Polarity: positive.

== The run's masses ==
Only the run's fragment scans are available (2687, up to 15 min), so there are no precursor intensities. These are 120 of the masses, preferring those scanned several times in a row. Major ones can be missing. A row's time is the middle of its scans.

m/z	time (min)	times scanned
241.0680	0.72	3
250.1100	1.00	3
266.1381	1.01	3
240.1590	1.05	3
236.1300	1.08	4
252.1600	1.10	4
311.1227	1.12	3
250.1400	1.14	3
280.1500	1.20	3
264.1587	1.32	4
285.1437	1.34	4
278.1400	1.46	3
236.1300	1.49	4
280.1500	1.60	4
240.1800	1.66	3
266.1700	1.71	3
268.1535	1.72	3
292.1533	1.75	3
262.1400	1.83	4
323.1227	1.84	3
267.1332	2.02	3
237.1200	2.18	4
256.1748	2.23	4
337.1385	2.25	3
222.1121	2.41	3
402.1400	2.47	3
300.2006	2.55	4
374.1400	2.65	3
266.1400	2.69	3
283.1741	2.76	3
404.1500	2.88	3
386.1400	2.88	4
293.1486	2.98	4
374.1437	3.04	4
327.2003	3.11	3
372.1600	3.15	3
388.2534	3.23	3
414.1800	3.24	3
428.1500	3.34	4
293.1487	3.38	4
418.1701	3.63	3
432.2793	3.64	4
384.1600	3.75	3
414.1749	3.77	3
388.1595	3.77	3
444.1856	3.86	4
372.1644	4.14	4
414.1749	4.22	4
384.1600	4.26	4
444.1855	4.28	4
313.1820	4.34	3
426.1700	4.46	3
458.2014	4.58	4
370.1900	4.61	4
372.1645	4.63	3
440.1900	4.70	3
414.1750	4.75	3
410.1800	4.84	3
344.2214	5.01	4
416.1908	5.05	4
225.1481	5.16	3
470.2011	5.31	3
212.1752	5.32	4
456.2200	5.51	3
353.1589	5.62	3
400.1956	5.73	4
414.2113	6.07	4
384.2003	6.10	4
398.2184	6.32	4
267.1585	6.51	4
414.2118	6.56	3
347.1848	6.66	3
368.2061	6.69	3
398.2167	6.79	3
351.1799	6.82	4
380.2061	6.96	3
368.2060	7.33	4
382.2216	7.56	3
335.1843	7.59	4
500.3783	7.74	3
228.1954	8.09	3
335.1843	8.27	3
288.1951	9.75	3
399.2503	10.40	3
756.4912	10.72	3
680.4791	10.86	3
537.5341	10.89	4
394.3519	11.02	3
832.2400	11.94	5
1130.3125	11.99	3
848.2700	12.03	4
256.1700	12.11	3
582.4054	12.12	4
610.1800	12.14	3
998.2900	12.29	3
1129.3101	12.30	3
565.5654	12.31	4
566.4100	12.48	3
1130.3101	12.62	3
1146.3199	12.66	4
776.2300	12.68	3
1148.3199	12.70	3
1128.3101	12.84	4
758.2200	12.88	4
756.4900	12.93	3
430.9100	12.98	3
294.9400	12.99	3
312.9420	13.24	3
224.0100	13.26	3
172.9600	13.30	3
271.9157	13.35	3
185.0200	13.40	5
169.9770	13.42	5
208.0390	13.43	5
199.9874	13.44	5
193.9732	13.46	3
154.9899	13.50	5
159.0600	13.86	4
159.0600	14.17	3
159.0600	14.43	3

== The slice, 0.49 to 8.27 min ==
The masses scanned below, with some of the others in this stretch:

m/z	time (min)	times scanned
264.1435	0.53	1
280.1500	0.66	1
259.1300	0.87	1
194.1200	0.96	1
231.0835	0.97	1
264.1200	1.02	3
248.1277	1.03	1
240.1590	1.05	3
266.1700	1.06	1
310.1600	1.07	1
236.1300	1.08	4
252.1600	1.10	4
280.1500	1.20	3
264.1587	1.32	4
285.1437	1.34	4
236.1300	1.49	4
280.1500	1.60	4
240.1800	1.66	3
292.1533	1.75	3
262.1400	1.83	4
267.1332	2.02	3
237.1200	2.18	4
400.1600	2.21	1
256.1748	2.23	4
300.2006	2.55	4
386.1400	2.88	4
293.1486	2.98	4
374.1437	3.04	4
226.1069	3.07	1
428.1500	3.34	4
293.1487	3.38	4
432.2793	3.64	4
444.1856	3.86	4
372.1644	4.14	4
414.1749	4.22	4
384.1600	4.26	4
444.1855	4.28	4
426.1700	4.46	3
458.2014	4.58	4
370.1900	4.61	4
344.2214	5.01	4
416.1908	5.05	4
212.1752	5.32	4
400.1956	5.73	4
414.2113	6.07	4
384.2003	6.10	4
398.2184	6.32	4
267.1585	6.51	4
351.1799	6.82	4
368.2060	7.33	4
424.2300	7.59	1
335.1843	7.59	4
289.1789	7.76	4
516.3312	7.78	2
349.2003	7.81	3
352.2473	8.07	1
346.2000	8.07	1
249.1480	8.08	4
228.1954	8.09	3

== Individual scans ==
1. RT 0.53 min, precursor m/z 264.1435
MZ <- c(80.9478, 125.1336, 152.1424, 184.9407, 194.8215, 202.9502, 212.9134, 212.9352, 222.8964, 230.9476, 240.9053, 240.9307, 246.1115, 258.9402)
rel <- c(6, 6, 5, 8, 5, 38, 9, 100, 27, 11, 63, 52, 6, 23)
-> Reads as inorganic or metal-containing ion.

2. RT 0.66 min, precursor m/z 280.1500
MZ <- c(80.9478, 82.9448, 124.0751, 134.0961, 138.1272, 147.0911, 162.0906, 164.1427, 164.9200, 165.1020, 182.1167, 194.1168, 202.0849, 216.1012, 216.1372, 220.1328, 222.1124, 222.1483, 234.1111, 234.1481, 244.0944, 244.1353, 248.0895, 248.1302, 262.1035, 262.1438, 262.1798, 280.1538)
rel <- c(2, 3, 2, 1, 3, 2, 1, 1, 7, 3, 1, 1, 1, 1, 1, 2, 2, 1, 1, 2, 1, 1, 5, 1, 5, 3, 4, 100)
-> Low-mass fragments fit 164.1427 C11H18N+, 138.1272 C9H16N+, 124.0751 C7H10NO+. No confident formula. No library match.

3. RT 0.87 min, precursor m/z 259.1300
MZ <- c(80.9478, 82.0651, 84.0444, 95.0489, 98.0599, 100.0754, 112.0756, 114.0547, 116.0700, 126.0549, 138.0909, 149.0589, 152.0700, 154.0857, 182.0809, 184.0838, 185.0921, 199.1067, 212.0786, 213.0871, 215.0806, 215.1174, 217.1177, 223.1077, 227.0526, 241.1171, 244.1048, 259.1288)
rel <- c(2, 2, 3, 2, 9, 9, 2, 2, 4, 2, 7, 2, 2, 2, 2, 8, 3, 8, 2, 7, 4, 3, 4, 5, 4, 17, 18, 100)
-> Mass differences fit 2 H2O to 223.1077, C2H6O to 213.0871. Low-mass fragments fit 154.0857 C8H12NO2+, 152.0700 C8H10NO2+, 138.0909 C8H12NO+, 126.0549 C6H8NO2+, 116.0700 C5H10NO2+, 114.0547 C5H8NO2+, 112.0756 C6H10NO+, 100.0754 C5H10NO+, 98.0599 C5H8NO+, 95.0489 C6H7O+, 84.0444 C4H6NO+, 82.0651 C5H8N+. Commonly read as 84.0444 (glutamate or glutamine fragment), though other structures fit. No confident formula. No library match.

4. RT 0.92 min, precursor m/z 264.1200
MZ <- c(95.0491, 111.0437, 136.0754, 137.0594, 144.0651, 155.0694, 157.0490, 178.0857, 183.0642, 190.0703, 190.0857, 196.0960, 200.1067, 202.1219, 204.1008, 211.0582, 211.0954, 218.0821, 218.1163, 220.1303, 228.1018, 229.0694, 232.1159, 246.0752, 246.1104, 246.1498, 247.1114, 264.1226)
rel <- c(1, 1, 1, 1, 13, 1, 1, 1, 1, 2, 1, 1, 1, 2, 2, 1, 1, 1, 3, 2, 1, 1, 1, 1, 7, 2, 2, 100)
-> Mass differences fit H2O to 246.1104, CO2 to 220.1303. Low-mass fragments fit 144.0651 C6H10NO3+, 136.0754 C8H10NO+, 111.0437 C6H7O2+. Formula candidates: C12H19NNaO4+, score 0.16. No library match.

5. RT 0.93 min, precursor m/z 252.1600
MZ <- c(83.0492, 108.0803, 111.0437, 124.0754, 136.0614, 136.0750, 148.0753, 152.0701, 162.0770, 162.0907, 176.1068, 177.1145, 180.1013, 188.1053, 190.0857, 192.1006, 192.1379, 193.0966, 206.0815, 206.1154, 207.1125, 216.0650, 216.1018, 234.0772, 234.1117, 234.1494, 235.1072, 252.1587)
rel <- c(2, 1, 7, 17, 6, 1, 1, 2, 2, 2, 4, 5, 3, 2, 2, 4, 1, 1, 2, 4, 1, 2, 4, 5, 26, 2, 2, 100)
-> Best ion formula, uncertain: C14H22NO3+.

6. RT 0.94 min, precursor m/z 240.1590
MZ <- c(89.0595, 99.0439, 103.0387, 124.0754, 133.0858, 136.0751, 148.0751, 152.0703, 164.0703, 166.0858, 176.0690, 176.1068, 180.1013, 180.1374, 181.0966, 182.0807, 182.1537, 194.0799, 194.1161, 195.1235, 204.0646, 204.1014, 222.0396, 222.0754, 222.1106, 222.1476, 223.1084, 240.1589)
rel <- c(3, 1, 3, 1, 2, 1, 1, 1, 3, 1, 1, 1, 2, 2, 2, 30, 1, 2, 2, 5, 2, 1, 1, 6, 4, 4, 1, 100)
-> Best ion formula, uncertain: C13H22NO3+.
Assigned peaks:
103.0387 C4H7O3+
124.0754 C7H10NO+
152.0703 C8H10NO2+
180.1013 C10H14NO2+
180.1374 C11H18NO+
182.0807 C9H12NO3+
182.1537 C11H20NO+
194.1161 C11H16NO2+
222.1476 C13H20NO2+
240.1589 C13H22NO3+ precursor

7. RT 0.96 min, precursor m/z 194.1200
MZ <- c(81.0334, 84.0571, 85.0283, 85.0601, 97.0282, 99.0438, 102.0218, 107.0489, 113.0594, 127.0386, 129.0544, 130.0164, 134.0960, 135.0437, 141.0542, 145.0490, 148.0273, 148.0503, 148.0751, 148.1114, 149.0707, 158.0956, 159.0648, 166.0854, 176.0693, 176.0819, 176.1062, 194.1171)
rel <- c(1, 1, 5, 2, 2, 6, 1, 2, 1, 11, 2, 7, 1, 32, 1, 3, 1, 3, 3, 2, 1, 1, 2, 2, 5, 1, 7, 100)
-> Likely formula C11H15NO2 ([M+H]+, ion C11H16NO2+).
Assigned peaks:
85.0283 C4H5O2+
97.0282 C5H5O2+
99.0438 C5H7O2+
107.0489 C7H7O+
135.0437 C8H7O2+
148.0751 C9H10NO+
148.1114 C10H14N+
166.0854 C9H12NO2+
176.1062 C11H14NO+
194.1171 C11H16NO2+ precursor

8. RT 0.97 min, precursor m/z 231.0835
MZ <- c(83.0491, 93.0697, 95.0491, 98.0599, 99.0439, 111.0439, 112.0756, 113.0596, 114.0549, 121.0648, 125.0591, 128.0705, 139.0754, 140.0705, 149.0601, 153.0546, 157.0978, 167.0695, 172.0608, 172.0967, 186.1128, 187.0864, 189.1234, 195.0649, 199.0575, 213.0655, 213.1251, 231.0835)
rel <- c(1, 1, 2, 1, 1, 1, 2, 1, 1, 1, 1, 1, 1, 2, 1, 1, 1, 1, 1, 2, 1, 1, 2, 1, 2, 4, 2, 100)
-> Best ion formula, uncertain: C8H16NaO6+.

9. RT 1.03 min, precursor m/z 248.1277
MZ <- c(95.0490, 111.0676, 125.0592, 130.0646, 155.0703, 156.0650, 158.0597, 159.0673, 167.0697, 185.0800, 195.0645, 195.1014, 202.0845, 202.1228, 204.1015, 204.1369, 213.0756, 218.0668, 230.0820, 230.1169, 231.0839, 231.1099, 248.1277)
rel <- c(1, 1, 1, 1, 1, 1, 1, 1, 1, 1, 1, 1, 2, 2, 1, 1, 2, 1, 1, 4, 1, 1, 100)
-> Best ion formula, uncertain: C14H18NO3+. May be an in-source fragment.
Assigned peaks:
95.0490 C6H7O+
125.0592 C7H9O2+
130.0646 C9H8N+
155.0703 C8H11O3+
156.0650 C7H10NO3+
158.0597 C10H8NO+
159.0673 C10H9NO+•
167.0697 C9H11O3+
195.1014 C11H15O3+
202.1228 C13H16NO+
204.1015 C12H14NO2+
204.1369 C13H18NO+
230.1169 C14H16NO2+
248.1277 C14H18NO3+ precursor

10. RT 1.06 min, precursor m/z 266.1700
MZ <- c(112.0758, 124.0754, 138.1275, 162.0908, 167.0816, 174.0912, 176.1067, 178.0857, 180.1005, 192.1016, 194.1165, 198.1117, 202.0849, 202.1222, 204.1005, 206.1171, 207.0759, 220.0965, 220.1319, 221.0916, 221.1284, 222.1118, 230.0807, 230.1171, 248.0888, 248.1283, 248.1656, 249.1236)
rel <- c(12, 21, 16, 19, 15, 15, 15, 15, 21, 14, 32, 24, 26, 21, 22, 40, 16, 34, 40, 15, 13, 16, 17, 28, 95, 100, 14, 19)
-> Low-mass fragments fit 138.1275 C9H16N+. No confident formula. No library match.

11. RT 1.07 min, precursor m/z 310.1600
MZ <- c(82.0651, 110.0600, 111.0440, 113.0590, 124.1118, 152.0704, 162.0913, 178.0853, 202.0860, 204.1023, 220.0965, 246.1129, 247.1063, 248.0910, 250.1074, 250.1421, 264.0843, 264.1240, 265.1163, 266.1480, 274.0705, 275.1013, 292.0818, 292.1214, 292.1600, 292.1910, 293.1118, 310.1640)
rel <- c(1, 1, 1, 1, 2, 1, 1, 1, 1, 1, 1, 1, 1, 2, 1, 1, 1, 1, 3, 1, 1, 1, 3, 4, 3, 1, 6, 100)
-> Reads as calcium adduct ion (CaC11H30N2O3S+).

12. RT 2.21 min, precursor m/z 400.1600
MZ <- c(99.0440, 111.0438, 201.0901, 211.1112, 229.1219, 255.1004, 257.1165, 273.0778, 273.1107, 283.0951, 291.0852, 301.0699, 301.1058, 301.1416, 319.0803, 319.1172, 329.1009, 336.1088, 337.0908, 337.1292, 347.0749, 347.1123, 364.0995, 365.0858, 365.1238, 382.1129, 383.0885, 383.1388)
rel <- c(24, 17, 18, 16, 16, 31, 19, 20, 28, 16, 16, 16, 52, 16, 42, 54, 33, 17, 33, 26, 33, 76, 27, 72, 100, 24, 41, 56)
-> Likely formula C18H22O9 ([M+NH4]+, ion C18H26NO9+).
Assigned peaks:
99.0440 C5H7O2+
111.0438 C6H7O2+
201.0901 C13H13O2+
211.1112 C15H15O+
229.1219 C15H17O2+
255.1004 C16H15O3+
257.1165 C16H17O3+
273.1107 C16H17O4+
283.0951 C17H15O4+
291.0852 C15H15O6+
301.0699 C16H13O6+
301.1058 C17H17O5+
319.0803 C16H15O7+
319.1172 C17H19O6+
329.1009 C18H17O6+
337.0908 C16H17O8+
347.1123 C18H19O7+

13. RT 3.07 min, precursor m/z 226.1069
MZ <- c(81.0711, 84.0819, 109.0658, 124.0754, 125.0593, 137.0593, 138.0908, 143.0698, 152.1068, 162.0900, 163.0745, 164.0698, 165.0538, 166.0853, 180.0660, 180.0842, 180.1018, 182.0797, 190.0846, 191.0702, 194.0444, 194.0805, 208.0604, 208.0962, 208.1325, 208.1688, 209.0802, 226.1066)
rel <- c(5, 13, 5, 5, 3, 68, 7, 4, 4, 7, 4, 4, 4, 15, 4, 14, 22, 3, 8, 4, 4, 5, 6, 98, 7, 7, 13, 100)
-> Likely formula C11H15NO4 ([M+H]+, ion C11H16NO4+).
Assigned peaks:
124.0754 C7H10NO+
137.0593 C8H9O2+
138.0908 C8H12NO+
162.0900 C10H12NO+
163.0745 C10H11O2+
165.0538 C9H9O3+
166.0853 C9H12NO2+
180.0660 C9H10NO3+
180.1018 C10H14NO2+
194.0805 C10H12NO3+
208.0962 C11H14NO3+
209.0802 C11H13O4+
226.1066 C11H16NO4+ precursor

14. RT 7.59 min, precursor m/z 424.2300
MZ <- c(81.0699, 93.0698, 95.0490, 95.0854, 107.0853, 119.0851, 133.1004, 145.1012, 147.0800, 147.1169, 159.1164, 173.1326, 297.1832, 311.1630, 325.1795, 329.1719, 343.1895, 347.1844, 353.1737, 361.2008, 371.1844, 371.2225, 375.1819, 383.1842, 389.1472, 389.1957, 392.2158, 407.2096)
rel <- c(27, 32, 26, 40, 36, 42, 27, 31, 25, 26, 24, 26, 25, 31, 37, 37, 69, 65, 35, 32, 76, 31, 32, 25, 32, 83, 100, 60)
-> Likely formula C22H30O7 ([M+NH4]+, ion C22H34NO7+).
Assigned peaks:
81.0699 C6H9+
93.0698 C7H9+
95.0490 C6H7O+
95.0854 C7H11+
107.0853 C8H11+
119.0851 C9H11+
147.0800 C10H11O+
147.1169 C11H15+
159.1164 C12H15+
173.1326 C13H17+
297.1832 C20H25O2+
311.1630 C20H23O3+
325.1795 C21H25O3+
343.1895 C21H27O4+
347.1844 C20H27O5+
353.1737 C22H25O4+
361.2008 C21H29O5+
371.1844 C22H27O5+
389.1957 C22H29O6+

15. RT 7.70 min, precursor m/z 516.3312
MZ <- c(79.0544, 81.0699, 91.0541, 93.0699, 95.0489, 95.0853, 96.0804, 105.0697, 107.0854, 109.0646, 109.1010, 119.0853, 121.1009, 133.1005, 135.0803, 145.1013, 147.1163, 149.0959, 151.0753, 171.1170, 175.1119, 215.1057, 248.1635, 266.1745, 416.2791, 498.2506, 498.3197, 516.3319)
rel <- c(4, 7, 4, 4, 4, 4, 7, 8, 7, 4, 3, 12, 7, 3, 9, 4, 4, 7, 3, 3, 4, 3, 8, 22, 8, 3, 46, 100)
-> The ion is C30H46NO6+.
Assigned peaks:
79.0544 C6H7+
81.0699 C6H9+
91.0541 C7H7+
93.0699 C7H9+
95.0489 C6H7O+
95.0853 C7H11+
96.0804 C6H10N+
105.0697 C8H9+
107.0854 C8H11+
109.0646 C7H9O+
109.1010 C8H13+
119.0853 C9H11+
135.0803 C9H11O+
147.1163 C11H15+
149.0959 C10H13O+
151.0753 C9H11O2+
171.1170 C13H15+
175.1119 C12H15O+
215.1057 C14H15O2+
248.1635 C15H22NO2+
266.1745 C15H24NO3+
416.2791 C25H38NO4+
498.3197 C30H44NO5+
516.3319 C30H46NO6+ precursor

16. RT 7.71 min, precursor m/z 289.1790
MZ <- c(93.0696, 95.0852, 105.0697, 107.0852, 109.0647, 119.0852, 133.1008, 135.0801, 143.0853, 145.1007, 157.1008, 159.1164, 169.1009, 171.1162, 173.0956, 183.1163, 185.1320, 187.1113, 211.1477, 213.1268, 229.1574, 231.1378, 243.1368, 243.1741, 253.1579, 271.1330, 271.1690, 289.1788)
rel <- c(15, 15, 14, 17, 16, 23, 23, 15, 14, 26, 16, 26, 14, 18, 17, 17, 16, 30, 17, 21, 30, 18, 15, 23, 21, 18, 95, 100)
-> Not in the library, but it fragments like 3,8,12,16-tetramethyl-7,18-dioxatricyclo[13.3.0.06,8]octadeca-2,11,15-trien-17-one (CC1=CCCC2(C)OC2CCC(C)=CC2OC(=O)C(C)=C2CC1) offset by -28.0313 = -C2H4. So [M+H]+ of C18H24O3. The scaffold is a hypothesis.
Assigned peaks:
93.0696 C7H9+
95.0852 C7H11+
105.0697 C8H9+
107.0852 C8H11+
119.0852 C9H11+
135.0801 C9H11O+
143.0853 C11H11+
157.1008 C12H13+
159.1164 C12H15+
169.1009 C13H13+
171.1162 C13H15+
173.0956 C12H13O+
183.1163 C14H15+
185.1320 C14H17+
211.1477 C16H19+
213.1268 C15H17O+
229.1574 C16H21O+
243.1741 C17H23O+
253.1579 C18H21O+
271.1690 C18H23O2+
289.1788 C18H25O3+ precursor

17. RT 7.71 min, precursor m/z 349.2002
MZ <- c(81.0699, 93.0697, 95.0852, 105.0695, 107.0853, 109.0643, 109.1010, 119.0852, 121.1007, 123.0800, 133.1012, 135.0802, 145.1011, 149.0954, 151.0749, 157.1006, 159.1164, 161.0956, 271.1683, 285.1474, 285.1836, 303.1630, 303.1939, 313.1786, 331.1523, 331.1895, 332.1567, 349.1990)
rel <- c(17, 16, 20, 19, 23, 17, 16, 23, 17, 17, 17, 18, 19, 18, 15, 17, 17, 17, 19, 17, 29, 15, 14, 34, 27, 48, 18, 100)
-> The ion is C20H29O5+.
Assigned peaks:
81.0699 C6H9+
93.0697 C7H9+
95.0852 C7H11+
105.0695 C8H9+
107.0853 C8H11+
109.0643 C7H9O+
109.1010 C8H13+
119.0852 C9H11+
123.0800 C8H11O+
135.0802 C9H11O+
149.0954 C10H13O+
151.0749 C9H11O2+
157.1006 C12H13+
159.1164 C12H15+
161.0956 C11H13O+
271.1683 C18H23O2+
285.1474 C18H21O3+
285.1836 C19H25O2+
303.1939 C19H27O3+
313.1786 C20H25O3+
331.1895 C20H27O4+
349.1990 C20H29O5+ precursor

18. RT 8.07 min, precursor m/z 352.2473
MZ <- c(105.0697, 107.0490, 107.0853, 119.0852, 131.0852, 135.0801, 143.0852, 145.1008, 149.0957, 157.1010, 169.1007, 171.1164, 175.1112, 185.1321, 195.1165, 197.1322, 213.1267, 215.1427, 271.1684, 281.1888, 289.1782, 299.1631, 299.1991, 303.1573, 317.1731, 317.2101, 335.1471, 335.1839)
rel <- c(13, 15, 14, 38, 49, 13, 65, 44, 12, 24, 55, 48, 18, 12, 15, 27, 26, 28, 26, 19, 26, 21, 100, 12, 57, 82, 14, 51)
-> Mass differences fit H2O + NH3 to 317.2101. Low-mass fragments fit 149.0957 C10H13O+, 143.0852 C11H11+, 135.0801 C9H11O+, 131.0852 C10H11+, 119.0852 C9H11+, 107.0853 C8H11+, 107.0490 C7H7O+, 105.0697 C8H9+. Formula candidates: C20H34NO4+, score 0.48. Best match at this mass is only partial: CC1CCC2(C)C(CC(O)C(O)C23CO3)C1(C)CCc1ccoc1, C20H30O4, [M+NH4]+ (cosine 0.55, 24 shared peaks). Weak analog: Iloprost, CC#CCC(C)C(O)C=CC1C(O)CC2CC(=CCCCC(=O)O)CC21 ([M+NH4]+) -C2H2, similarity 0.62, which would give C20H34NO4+.

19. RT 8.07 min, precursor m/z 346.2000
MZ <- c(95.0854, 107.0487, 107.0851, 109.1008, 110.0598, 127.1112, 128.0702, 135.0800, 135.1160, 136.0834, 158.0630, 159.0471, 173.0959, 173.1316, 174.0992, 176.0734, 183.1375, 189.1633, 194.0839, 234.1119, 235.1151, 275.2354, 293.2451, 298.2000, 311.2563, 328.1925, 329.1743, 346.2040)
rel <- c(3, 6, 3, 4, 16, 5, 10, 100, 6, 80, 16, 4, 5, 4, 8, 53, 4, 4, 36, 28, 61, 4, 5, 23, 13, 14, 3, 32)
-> The ion is C20H28NO4+. This ion alone may not settle the call. Much of the strong signal is not assigned to this ion.

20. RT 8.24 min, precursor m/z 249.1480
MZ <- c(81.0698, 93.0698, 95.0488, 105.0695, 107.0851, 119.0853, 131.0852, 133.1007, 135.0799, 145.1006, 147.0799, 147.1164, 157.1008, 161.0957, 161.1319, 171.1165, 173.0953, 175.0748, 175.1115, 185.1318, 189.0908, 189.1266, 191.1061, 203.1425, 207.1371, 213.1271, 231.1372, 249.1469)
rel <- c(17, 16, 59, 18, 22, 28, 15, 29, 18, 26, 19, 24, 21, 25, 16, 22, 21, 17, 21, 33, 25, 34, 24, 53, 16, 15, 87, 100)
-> Likely formula C15H20O3 ([M+H]+, ion C15H21O3+). Class: Prenol lipids.
Assigned peaks:
81.0698 C6H9+
93.0698 C7H9+
95.0488 C6H7O+
105.0695 C8H9+
107.0851 C8H11+
119.0853 C9H11+
131.0852 C10H11+
135.0799 C9H11O+
147.0799 C10H11O+
147.1164 C11H15+
157.1008 C12H13+
161.0957 C11H13O+
161.1319 C12H17+
171.1165 C13H15+
173.0953 C12H13O+
175.0748 C11H11O2+
175.1115 C12H15O+
185.1318 C14H17+
189.0908 C12H13O2+
189.1266 C13H17O+
191.1061 C12H15O2+
203.1425 C14H19O+
207.1371 C13H19O2+
213.1271 C15H17O+
231.1372 C15H19O2+
249.1469 C15H21O3+ precursor

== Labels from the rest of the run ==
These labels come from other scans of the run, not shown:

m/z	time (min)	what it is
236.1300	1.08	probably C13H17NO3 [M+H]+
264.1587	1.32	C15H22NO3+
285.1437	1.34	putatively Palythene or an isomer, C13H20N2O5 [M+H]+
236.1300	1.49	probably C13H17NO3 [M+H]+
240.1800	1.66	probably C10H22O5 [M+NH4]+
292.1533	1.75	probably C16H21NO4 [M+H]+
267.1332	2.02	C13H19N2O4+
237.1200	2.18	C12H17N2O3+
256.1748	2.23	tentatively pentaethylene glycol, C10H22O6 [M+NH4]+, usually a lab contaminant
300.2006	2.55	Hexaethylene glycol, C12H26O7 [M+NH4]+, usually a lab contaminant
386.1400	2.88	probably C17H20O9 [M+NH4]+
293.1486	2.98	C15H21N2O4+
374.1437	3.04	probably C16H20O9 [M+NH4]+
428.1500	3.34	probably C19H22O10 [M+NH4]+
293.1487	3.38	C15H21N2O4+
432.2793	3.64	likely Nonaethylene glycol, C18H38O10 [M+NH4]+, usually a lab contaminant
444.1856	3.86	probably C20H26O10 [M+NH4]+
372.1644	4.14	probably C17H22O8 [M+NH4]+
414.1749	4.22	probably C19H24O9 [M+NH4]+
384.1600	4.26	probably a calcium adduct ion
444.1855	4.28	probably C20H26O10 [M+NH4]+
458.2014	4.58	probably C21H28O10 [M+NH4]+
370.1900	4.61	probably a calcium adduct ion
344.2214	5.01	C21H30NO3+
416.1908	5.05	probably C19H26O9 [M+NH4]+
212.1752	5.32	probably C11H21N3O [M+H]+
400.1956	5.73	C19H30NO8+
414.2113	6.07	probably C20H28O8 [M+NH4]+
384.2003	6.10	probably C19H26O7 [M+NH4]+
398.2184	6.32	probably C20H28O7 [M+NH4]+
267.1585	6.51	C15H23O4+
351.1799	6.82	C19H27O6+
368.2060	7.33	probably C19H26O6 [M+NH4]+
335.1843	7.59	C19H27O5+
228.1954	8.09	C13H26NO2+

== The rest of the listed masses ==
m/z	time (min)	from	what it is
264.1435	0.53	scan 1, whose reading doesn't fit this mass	no label
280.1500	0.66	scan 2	no label
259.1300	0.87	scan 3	no label
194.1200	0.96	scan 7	probably C11H15NO2 [M+H]+
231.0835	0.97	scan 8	tentatively C8H16NaO6+
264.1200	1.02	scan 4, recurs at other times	no label (perhaps background, or a peak's tail)
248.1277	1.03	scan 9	tentatively C14H18NO3+
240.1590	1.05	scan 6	tentatively C13H22NO3+
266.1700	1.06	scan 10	no label
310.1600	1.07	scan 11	probably a calcium adduct ion
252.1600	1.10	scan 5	tentatively C14H22NO3+
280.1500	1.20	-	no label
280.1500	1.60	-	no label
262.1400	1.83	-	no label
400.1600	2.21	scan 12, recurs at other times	probably C18H22O9 [M+NH4]+ (perhaps background, or a peak's tail)
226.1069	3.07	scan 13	probably C11H15NO4 [M+H]+
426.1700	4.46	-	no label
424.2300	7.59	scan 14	probably C22H30O7 [M+NH4]+
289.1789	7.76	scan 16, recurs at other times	probably C18H24O3 [M+H]+ (perhaps background, or a peak's tail)
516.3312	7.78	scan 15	C30H46NO6+
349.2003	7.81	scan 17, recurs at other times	C20H29O5+ (perhaps background, or a peak's tail)
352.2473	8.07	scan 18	no label
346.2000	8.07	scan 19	probably C20H28NO4+ (the spectrum may be mixed)
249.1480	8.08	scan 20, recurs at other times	probably C15H20O3 [M+H]+ (perhaps background, or a peak's tail)